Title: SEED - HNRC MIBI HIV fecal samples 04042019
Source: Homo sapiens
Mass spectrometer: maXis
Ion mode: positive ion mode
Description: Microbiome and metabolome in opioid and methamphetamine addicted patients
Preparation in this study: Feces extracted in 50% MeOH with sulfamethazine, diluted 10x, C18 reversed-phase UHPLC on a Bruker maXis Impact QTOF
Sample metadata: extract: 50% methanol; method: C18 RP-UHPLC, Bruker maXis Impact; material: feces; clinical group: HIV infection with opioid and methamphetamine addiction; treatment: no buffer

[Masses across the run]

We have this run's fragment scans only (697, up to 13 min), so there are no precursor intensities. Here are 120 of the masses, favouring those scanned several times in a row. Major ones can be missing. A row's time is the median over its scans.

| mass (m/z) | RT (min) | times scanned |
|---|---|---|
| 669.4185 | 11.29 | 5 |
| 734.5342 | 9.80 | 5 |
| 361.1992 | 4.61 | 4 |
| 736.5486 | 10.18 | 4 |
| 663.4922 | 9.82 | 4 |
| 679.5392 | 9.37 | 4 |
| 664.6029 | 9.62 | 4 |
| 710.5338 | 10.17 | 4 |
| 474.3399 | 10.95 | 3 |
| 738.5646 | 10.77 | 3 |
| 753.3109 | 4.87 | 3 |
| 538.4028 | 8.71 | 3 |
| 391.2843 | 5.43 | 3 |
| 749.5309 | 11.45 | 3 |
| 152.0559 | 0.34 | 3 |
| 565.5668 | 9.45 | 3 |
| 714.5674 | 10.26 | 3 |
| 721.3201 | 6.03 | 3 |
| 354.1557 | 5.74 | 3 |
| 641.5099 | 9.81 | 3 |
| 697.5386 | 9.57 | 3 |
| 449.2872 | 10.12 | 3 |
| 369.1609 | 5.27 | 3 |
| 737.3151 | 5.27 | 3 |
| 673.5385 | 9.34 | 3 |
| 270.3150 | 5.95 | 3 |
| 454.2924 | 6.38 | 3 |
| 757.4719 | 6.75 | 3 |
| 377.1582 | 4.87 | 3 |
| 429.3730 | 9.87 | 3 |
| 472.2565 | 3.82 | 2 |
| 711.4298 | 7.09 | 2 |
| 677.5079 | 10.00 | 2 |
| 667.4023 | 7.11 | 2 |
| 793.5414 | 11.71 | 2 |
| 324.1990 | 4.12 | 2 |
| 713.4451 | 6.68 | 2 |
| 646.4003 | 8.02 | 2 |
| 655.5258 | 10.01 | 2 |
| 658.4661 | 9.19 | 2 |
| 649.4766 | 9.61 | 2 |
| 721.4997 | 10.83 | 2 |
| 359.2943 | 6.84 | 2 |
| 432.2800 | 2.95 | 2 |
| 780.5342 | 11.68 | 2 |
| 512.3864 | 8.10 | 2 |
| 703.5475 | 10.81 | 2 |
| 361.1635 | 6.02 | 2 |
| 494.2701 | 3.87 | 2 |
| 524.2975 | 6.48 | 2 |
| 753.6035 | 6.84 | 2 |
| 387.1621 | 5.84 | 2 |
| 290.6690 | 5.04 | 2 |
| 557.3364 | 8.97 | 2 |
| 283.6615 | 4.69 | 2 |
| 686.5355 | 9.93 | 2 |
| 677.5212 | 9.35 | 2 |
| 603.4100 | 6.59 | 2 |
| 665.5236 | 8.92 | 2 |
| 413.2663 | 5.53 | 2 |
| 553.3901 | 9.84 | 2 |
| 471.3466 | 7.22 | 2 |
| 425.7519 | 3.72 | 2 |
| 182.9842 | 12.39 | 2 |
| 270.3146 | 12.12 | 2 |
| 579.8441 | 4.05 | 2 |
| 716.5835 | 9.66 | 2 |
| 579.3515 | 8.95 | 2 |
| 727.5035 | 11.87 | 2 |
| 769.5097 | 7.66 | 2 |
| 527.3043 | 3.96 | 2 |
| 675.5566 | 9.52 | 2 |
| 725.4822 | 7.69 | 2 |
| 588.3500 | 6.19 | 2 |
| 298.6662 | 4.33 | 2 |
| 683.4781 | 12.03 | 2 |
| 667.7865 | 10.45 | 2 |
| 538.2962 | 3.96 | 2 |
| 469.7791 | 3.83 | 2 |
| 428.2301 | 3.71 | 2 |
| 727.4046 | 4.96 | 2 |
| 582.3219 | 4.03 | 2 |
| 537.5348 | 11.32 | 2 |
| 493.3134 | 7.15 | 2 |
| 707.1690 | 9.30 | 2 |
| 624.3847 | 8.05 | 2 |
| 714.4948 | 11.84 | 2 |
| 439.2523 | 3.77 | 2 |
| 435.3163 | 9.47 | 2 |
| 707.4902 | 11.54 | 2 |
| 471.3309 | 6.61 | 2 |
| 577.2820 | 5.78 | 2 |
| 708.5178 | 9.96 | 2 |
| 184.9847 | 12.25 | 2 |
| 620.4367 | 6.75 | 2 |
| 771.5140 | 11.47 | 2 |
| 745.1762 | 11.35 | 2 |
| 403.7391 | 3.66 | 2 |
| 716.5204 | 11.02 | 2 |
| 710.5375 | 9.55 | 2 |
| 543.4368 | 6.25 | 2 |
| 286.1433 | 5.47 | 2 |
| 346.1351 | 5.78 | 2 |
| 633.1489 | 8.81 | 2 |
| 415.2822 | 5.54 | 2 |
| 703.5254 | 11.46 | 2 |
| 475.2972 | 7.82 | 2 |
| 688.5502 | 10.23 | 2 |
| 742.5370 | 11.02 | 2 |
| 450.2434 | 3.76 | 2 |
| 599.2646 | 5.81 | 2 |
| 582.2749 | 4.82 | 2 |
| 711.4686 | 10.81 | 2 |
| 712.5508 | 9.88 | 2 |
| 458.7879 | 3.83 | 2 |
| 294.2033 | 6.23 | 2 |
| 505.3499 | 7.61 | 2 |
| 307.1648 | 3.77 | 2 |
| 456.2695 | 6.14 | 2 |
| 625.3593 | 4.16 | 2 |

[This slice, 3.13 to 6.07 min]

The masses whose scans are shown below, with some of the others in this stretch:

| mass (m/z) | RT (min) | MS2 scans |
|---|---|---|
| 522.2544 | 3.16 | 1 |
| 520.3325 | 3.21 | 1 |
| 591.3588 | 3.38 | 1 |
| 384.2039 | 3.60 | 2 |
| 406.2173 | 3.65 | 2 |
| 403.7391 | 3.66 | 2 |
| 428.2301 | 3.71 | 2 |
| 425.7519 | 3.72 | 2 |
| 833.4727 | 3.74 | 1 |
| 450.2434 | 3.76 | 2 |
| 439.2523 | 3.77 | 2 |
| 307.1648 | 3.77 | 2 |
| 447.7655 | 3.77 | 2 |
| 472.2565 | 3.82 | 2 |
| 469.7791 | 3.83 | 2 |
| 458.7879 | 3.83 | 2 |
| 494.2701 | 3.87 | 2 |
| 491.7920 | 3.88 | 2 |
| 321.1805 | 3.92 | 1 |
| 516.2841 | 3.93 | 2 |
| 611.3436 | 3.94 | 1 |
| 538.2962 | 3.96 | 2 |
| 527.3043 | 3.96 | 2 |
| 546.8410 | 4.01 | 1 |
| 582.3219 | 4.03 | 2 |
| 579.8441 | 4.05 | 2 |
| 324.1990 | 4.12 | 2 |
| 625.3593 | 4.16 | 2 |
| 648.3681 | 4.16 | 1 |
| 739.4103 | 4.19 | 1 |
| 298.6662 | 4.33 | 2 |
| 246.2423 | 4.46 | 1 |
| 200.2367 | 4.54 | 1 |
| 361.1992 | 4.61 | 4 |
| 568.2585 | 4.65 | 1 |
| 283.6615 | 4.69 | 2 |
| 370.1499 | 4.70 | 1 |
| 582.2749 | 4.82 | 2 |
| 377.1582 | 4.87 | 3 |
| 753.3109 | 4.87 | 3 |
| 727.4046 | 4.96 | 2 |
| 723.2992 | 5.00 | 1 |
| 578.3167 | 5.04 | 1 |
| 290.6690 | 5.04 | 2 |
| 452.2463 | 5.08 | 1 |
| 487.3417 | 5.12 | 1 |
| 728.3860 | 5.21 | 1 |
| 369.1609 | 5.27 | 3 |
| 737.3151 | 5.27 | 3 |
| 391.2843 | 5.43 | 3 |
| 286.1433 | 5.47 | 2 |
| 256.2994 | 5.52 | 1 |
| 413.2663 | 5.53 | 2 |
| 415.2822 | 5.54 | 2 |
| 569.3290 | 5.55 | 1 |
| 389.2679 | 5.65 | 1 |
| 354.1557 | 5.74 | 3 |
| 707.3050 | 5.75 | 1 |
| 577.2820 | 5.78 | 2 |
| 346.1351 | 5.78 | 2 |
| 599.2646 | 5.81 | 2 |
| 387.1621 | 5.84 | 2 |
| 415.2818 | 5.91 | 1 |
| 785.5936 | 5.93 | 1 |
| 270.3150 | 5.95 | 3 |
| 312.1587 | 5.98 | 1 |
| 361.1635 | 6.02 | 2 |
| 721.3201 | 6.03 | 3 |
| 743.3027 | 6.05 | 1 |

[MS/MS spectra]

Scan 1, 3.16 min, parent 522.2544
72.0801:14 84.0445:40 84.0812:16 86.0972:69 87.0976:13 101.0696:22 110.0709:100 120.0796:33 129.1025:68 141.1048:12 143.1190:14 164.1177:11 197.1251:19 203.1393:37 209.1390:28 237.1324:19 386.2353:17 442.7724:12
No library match. No formula scored well. By mass alone: 129.1025 C6H13N2O+, 120.0796 C8H10N+, 101.0696 C4H9N2O+, 84.0812 C5H10N+, 84.0445 C4H6NO+, 72.0801 C4H10N+. Possible markers: 120.0796 (phenylalanine immonium), 84.0812 (lysine or pipecolate immonium), 84.0445 (glutamate or glutamine fragment).

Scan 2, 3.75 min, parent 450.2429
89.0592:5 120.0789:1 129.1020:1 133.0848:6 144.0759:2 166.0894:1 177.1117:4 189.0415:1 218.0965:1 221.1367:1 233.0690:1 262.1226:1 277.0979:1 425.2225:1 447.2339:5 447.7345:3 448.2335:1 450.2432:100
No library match. No formula scored well. By mass alone: 129.1020 C6H13N2O+, 89.0592 C4H9O2+. Possible markers: 89.0592 (polyethylene glycol unit).

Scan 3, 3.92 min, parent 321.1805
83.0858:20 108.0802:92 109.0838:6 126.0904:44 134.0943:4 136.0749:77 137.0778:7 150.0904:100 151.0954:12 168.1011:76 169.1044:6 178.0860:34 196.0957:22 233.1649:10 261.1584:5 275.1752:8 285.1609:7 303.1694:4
Likely formula C17H24N2O4 ([M+H]+, ion C17H25N2O4+).
Annotated peaks: 83.0858 C6H11+; 108.0802 C7H10N+; 126.0904 C7H12NO+; 136.0749 C8H10NO+; 150.0904 C9H12NO+; 168.1011 C9H14NO2+; 178.0860 C10H12NO2+; 196.0957 C10H14NO3+; 233.1649 C14H21N2O+; 261.1584 C15H21N2O2+; 275.1752 C16H23N2O2+

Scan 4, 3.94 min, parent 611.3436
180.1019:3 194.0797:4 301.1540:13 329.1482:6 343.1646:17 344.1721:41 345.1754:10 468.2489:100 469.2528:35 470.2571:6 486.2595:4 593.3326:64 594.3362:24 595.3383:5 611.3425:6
Likely formula C33H46N4O7 ([M+H]+, ion C33H47N4O7+).
Annotated peaks: 301.1540 C17H21N2O3+; 329.1482 C18H21N2O4+; 343.1646 C19H23N2O4+; 344.1721 C22H22N3O+; 593.3326 C33H45N4O6+; 611.3425 C33H47N4O7+ precursor
Ranked candidates for C33H46N4O7 [M+H]+: CCC1C(C=C2NC(Cc3[nH]c(CC4NC(=O)C(C(C)O)=C4C)c(C)c3CCC(=O)O)=C(CCC(=O)O)C2C)NC(=O)C1C: 6%; CC=C1C(O)NC(Cc2[nH]c(C=c3[nH]c(=C(O)C4NC(=O)C(C)C4CC)c(C)c3CCC(=O)O)c(CCC(=O)O)c2C)C1C: 6%; none of these: 88%

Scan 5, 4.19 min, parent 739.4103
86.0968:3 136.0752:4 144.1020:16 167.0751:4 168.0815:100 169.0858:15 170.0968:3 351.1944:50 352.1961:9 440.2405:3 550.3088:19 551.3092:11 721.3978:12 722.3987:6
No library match. Tentative formulas, best first: C46H54F3N2O3+ 0.33; C46H57F2N2O2S+ 0.33. Losses from the precursor: H2O to 721.3978. By mass alone: 144.1020 C7H14NO2+.

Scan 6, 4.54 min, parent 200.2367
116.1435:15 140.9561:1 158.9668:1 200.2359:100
Ion formula C13H30N+; adduct and structure open. Likely class: Organonitrogen compounds.
Annotated peaks: 116.1435 C7H18N+; 200.2359 C13H30N+ precursor

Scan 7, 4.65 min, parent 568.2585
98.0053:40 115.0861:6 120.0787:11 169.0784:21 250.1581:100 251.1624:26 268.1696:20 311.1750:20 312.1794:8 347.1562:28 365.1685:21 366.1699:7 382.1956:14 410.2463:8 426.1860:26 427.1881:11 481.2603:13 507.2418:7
Likely formula C29H37N5O5S ([M+H]+, ion C29H38N5O5S+).
Annotated peaks: 98.0053 C4H4NS+; 115.0861 C5H11N2O+; 169.0784 C8H13N2S+; 481.2603 C27H37N4O2S+; 507.2418 C28H35N4O3S+
Ranked candidates for C29H37N5O5S [M+H]+: CC(C)C(NC(N)=O)C(=O)NC(Cc1ccccc1)CC(O)C(Cc1ccccc1)NC(=O)OCc1cncs1 (in silico): 23%; none of these: 77%

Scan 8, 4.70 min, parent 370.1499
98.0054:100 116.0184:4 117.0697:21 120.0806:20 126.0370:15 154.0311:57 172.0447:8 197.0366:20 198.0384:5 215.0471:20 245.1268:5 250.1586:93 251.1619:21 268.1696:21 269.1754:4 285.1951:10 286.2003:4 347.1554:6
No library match. Tentative formulas, best first: C18H28NO3S2+ 0.12. By mass alone: 120.0806 C8H10N+, 117.0697 C9H9+. Possible markers: 120.0806 (phenylalanine immonium).

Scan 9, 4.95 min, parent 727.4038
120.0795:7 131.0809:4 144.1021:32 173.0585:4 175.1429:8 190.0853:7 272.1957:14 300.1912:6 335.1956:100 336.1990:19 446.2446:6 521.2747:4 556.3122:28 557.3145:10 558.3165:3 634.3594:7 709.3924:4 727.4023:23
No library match. No formula scored well. By mass alone: 144.1021 C7H14NO2+, 120.0795 C8H10N+.

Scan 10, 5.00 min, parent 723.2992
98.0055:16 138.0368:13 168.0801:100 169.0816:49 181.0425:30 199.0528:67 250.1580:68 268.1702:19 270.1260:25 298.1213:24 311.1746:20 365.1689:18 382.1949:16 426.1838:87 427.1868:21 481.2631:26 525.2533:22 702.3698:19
Likely formula C36H46N6O6S2 ([M+H]+, ion C36H47N6O6S2+). Likely class: Carboxylic acids and derivatives.
Annotated peaks: 98.0055 C4H4NS+; 138.0368 C7H8NS+; 181.0425 C8H9N2OS+
Ranked candidates for C36H46N6O6S2 [M+H]+: CC(C)c1nc(CN(O)C(=O)NC(C(=O)NC(Cc2ccccc2)CC(O)C(Cc2ccccc2)NC(=O)OCc2cncs2)C(C)C)cs1: 22%; CC(C)C(NC(=O)NCc1csc(C(C)(C)O)n1)C(=O)NC(Cc1ccccc1)CC(O)C(Cc1ccccc1)NC(=O)OCc1cncs1 (in silico): 14%; none of these: 64%

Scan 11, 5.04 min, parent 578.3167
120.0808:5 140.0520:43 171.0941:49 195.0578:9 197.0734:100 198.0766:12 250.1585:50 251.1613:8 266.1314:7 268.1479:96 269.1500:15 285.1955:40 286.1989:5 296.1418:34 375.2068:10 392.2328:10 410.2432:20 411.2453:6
Likely formula C32H43N5O3S ([M+H]+, ion C32H44N5O3S+).
Annotated peaks: 120.0808 C8H10N+; 140.0520 C7H10NS+; 171.0941 C8H15N2S+; 195.0578 C9H11N2OS+; 197.0734 C9H13N2OS+; 266.1314 C13H20N3OS+; 285.1955 C18H25N2O+

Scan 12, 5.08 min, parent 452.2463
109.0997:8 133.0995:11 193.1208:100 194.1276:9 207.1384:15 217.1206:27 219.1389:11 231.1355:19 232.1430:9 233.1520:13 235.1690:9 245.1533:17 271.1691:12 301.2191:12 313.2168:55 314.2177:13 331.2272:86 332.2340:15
Best ion formula, uncertain: C24H38NO5S+.
Annotated peaks: 109.0997 C8H13+; 133.0995 C10H13+; 193.1208 C12H17O2+; 217.1206 C14H17O2+; 219.1389 C11H23O2S+; 231.1355 C15H19O2+; 233.1520 C15H21O2+; 235.1690 C15H23O2+; 245.1533 C16H21O2+; 271.1691 C18H23O2+; 301.2191 C17H33O2S+; 313.2168 C18H33O2S+; 331.2272 C18H35O3S+; 332.2340 C21H32O3+•

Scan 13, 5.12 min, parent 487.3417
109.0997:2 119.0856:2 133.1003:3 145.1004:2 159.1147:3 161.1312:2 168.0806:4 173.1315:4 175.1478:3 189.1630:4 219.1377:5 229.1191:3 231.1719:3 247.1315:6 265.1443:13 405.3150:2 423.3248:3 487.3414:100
Likely formula C30H46O5 ([M+H]+, ion C30H47O5+).
Annotated peaks: 109.0997 C8H13+; 119.0856 C9H11+; 133.1003 C10H13+; 145.1004 C11H13+; 161.1312 C12H17+; 173.1315 C13H17+; 175.1478 C13H19+; 189.1630 C14H21+; 219.1377 C14H19O2+; 231.1719 C16H23O+; 247.1315 C15H19O3+; 405.3150 C29H41O+; 423.3248 C29H43O2+; 487.3414 C30H47O5+ precursor

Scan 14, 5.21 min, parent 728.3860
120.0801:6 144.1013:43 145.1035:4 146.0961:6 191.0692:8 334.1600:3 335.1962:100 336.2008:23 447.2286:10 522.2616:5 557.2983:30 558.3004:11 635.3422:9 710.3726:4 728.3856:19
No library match. No formula scored well. By mass alone: 146.0961 C10H12N+, 144.1013 C7H14NO2+, 120.0801 C8H10N+.

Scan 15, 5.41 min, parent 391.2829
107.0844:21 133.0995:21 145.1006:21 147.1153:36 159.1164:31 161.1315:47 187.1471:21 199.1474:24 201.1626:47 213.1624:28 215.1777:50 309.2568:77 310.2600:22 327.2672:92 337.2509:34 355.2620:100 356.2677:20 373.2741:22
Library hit: 12-Ketolithocholic acid; C24H38O4; [M+H]+; CC(CCC(=O)O)C1CCC2C3CCC4CC(O)CCC4(C)C3CC(=O)C12C.
Annotated peaks: 107.0844 C8H11+; 133.0995 C10H13+; 145.1006 C11H13+; 147.1153 C11H15+; 159.1164 C12H15+; 161.1315 C12H17+; 187.1471 C14H19+; 199.1474 C15H19+; 201.1626 C15H21+; 213.1624 C16H21+; 215.1777 C16H23+; 309.2568 C23H33+; 327.2672 C23H35O+; 337.2509 C24H33O+; 355.2620 C24H35O2+; 373.2741 C24H37O3+

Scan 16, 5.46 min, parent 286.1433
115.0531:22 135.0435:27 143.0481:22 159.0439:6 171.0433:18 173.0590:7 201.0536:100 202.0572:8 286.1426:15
Putatively Piperine (C17H19NO3, [M+H]+): O=C(C=CC=Cc1ccc2c(c1)OCO2)N1CCCCC1.
Annotated peaks: 115.0531 C9H7+; 135.0435 C8H7O2+; 143.0481 C10H7O+; 159.0439 C10H7O2+; 171.0433 C11H7O2+; 173.0590 C11H9O2+ (*C=CC=Cc1ccc2c(c1)OCO2); 201.0536 C12H9O3+ (*C(=O)C=CC=Cc1ccc2c(c1)OCO2); 286.1426 C17H20NO3+ precursor

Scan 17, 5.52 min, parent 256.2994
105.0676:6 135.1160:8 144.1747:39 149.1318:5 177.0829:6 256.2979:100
Ion formula C17H38N+; adduct and structure open.
Annotated peaks: 144.1747 C9H22N+; 256.2979 C17H38N+ precursor

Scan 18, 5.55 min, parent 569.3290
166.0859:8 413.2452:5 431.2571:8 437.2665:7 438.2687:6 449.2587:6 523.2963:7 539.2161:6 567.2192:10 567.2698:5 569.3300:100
Ion formula C28H50NaO10+; adduct and structure open. This ion alone may not settle the call.

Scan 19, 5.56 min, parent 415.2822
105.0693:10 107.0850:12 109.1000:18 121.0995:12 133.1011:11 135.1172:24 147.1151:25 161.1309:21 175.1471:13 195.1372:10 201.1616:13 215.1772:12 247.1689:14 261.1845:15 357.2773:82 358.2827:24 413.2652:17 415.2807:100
[M+Na]+, C24H40O4, CC(CCC(=O)O)C1CCC2C3C(O)CC4CC(O)CCC4(C)C3CCC12C, ChenoDeoxyCholic acid [level 2] Could also be Isodeoxycholic acid (CC(CCC(=O)O)C1CCC2C3C(O)CC4CCCCC4(C)C3CC(O)C12C).
Annotated peaks: 105.0693 C8H9+; 107.0850 C8H11+; 109.1000 C8H13+; 133.1011 C10H13+; 147.1151 C11H15+; 161.1309 C12H17+; 175.1471 C13H19+; 195.1372 C12H19O2+; 201.1616 C15H21+; 247.1689 C16H23O2+; 261.1845 C17H25O2+; 357.2773 C24H37O2+; 415.2807 C24H40NaO4+ precursor

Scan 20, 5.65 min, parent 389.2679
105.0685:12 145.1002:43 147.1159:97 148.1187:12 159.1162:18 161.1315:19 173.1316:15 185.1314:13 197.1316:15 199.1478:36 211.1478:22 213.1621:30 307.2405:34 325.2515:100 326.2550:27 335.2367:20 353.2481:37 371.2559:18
Ion formula C24H37O4+; adduct and structure open.
Annotated peaks: 105.0685 C8H9+; 145.1002 C11H13+; 147.1159 C11H15+; 159.1162 C12H15+; 161.1315 C12H17+; 173.1316 C13H17+; 185.1314 C14H17+; 197.1316 C15H17+; 199.1478 C15H19+; 211.1478 C16H19+; 213.1621 C16H21+; 307.2405 C23H31+; 325.2515 C23H33O+; 335.2367 C24H31O+; 371.2559 C24H35O3+

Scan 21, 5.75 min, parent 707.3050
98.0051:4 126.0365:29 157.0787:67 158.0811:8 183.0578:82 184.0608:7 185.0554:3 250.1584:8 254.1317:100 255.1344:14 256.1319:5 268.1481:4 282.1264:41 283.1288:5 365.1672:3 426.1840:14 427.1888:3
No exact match. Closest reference: Ritonavir, CC(C)c1nc(CN(C)C(=O)NC(C(=O)NC(Cc2ccccc2)CC(O)C(Cc2ccccc2)NC(=O)OCc2cncs2)C(C)C)cs1 ([M+H]+ 721.3200), shifted by -14.0157 (-CH2). (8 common, 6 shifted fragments) So [M+H]+ of C36H46N6O5S2. Most simply one CH2 fewer (demethylated form or lower homolog), position undetermined. The scaffold is a hypothesis.
Annotated peaks: 98.0051 C4H4NS+; 126.0365 C6H8NS+; 157.0787 C7H13N2S+; 183.0578 C8H11N2OS+; 254.1317 C12H20N3OS+

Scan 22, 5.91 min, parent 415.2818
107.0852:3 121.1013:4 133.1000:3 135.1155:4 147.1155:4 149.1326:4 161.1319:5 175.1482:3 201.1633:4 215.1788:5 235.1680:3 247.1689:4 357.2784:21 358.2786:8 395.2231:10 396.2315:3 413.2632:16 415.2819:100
Deoxycholic acid, CC(CCC(=O)O)C1CCC2C3CCC4CC(O)CCC4(C)C3CC(O)C12C or a close isomer (C24H40O4, [M+Na]+).
Annotated peaks: 107.0852 C8H11+; 121.1013 C9H13+; 133.1000 C10H13+; 135.1155 C10H15+; 147.1155 C11H15+; 149.1326 C11H17+; 161.1319 C12H17+; 175.1482 C13H19+; 201.1633 C15H21+; 215.1788 C16H23+; 235.1680 C15H23O2+; 247.1689 C16H23O2+; 357.2784 C24H37O2+; 415.2819 C24H40NaO4+ precursor
Ranked candidates for C24H40O4 [M+Na]+: Deoxycholic acid, CC(CCC(=O)O)C1CCC2C3CCC4CC(O)CCC4(C)C3CC(O)C12C: 45%; CC(CCC(=O)O)C1CCC2C3CCC4CC(O)CCC4(C)C3C(O)CC12C: 6%; ChenoDeoxyCholic acid, CC(CCC(=O)O)C1CCC2C3C(O)CC4CC(O)CCC4(C)C3CCC12C: 5%; CC(CCC(=O)O)C1CC(O)C2C3CCC4CC(O)CCC4(C)C3CCC12C: 3%; Avideoxycholic acid, CC(CCC(=O)O)C1C(O)CC2C3CCC4CC(O)CCC4(C)C3CCC21C: 3%; none of these: 38%

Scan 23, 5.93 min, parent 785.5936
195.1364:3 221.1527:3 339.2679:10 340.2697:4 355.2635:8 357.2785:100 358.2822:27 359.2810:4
Comes out with scan 22, and the two masses fit one molecule, C24H40O4, as [M+Na]+ there and [2M+H]+ here. The ion is then C48H81O8+.
Annotated peaks: 339.2679 C24H35O+; 355.2635 C24H35O2+; 357.2785 C24H37O2+

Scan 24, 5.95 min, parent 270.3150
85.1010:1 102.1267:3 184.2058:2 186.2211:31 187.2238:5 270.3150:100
Ion formula C18H40N+; adduct and structure open. Likely class: Organonitrogen compounds.
Annotated peaks: 102.1267 C6H16N+; 184.2058 C12H26N+; 186.2211 C12H28N+; 270.3150 C18H40N+ precursor

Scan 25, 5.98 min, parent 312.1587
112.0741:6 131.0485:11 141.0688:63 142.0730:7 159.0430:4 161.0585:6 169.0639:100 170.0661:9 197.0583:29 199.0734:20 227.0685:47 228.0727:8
Ion formula C19H22NO3+; adduct and structure open.
Annotated peaks: 131.0485 C9H7O+; 141.0688 C11H9+; 159.0430 C10H7O2+; 161.0585 C10H9O2+; 169.0639 C12H9O+; 197.0583 C13H9O2+; 199.0734 C13H11O2+; 227.0685 C14H11O3+

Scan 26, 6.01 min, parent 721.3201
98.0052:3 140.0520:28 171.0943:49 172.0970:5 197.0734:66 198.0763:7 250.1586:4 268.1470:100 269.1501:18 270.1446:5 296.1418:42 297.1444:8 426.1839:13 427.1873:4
Level 2: Ritonavir | C37H48N6O5S2 | [M+H]+ | CC(C)C(NC(=O)N(C)Cc1csc(C(C)C)n1)C(=O)NC(Cc1ccccc1)CC(O)C(Cc1ccccc1)NC(=O)OCc1cncs1.
Annotated peaks: 140.0520 C7H10NS+ (*Cc1csc(C(C)C)n1); 171.0943 C8H15N2S+ (*N(C)Cc1csc(C(C)C)n1); 197.0734 C9H13N2OS+ (*C(=O)N(C)Cc1csc(C(C)C)n1); 268.1470 C13H22N3OS+ (*C(NC(=O)N(C)Cc1csc(C(C)C)n1)C(C)C)

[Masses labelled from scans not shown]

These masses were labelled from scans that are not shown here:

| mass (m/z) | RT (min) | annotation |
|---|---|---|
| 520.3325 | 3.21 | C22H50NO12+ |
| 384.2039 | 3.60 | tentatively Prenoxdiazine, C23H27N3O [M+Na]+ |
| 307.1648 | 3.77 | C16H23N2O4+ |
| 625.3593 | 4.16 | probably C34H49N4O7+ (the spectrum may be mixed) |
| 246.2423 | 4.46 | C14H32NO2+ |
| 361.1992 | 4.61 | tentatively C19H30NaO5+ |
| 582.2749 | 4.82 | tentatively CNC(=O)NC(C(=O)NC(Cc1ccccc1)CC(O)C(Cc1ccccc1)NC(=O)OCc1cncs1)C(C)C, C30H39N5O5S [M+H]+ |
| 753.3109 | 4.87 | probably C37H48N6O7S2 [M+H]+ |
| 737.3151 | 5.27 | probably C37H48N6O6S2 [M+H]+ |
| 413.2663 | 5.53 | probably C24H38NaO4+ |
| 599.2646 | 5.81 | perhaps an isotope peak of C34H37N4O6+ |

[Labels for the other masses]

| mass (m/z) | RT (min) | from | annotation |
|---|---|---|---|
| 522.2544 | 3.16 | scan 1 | unknown |
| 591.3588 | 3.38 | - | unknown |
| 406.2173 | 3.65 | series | likely an ethoxylated polymer, one of a series with steps of C2H4O |
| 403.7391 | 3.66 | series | likely an ethoxylated polymer, one of a series with steps of C2H4O |
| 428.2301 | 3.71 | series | likely an ethoxylated polymer, one of a series with steps of C2H4O |
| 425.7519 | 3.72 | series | likely an ethoxylated polymer, one of a series with steps of C2H4O |
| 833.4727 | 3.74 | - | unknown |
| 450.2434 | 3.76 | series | likely an ethoxylated polymer, one of a series with steps of C2H4O |
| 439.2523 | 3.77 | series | likely an ethoxylated polymer, one of a series with steps of C2H4O |
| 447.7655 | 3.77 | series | likely an ethoxylated polymer, one of a series with steps of C2H4O |
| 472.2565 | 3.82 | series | likely an ethoxylated polymer, one of a series with steps of C2H4O |
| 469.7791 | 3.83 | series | likely an ethoxylated polymer, one of a series with steps of C2H4O |
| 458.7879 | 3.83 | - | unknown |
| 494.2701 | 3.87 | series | likely an ethoxylated polymer, one of a series with steps of C2H4O |
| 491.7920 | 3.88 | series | likely an ethoxylated polymer, one of a series with steps of C2H4O |
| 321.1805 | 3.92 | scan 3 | probably C17H24N2O4 [M+H]+ |
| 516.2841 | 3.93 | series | likely an ethoxylated polymer, one of a series with steps of C2H4O |
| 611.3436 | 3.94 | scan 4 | probably C33H46N4O7 [M+H]+ |
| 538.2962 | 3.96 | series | likely an ethoxylated polymer, one of a series with steps of C2H4O |
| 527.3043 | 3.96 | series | likely an ethoxylated polymer, one of a series with steps of C2H4O |
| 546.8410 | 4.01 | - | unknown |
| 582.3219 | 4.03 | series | likely an ethoxylated polymer, one of a series with steps of C2H4O |
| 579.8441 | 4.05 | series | likely an ethoxylated polymer, one of a series with steps of C2H4O |
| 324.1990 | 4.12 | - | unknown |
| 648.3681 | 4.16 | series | likely an ethoxylated polymer, one of a series with steps of C2H4O |
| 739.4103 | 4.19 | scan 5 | unknown |
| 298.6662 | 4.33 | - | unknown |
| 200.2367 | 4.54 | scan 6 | C13H30N+ |
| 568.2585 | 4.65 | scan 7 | probably C29H37N5O5S [M+H]+ |
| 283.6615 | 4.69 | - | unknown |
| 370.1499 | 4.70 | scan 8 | unknown |
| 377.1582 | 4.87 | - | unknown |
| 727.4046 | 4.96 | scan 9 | unknown |
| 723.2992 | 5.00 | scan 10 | probably C36H46N6O6S2 [M+H]+ |
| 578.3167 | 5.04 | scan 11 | probably C32H43N5O3S [M+H]+ |
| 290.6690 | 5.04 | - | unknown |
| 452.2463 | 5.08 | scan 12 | tentatively C24H38NO5S+ |
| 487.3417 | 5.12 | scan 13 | probably C30H46O5 [M+H]+ |
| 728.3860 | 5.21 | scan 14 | unknown |
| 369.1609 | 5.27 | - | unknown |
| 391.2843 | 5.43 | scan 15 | putatively 12-Ketolithocholic acid, C24H38O4 [M+H]+ |
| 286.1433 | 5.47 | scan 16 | putatively Piperine, C17H19NO3 [M+H]+ |
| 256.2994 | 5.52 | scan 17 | C17H38N+ |
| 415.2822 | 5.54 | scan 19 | putatively ChenoDeoxyCholic acid or an isomer, C24H40O4 [M+Na]+ |
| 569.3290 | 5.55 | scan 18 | probably C28H50NaO10+ |
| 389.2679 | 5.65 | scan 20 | C24H37O4+ |
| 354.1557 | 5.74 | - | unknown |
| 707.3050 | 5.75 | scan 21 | probably C36H46N6O5S2 [M+H]+ |
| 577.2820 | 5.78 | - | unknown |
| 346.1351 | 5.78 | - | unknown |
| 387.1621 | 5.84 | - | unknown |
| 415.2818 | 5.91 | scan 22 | Deoxycholic acid or an isomer, C24H40O4 [M+Na]+ |
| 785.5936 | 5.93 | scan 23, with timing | probably [2M+H]+ of the molecule that gives 415.2818 (Deoxycholic acid or an isomer) |
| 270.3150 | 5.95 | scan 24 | C18H40N+ |
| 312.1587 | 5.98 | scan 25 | C19H22NO3+ |
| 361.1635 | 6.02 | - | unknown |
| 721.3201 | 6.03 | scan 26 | putatively Ritonavir, C37H48N6O5S2 [M+H]+ |
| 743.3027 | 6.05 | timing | probably [M+Na]+ of the molecule that gives 721.3201 (putatively Ritonavir) |

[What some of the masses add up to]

- At 5.91 min, 2 masses probably come from one molecule, Deoxycholic acid or an isomer (C24H40O4): 415.2818 [M+Na]+ and 785.5936 [2M+H]+.
- At 6.03 min, 2 masses probably come from one molecule, putatively Ritonavir (C37H48N6O5S2): 721.3201 [M+H]+ and 743.3027 [M+Na]+.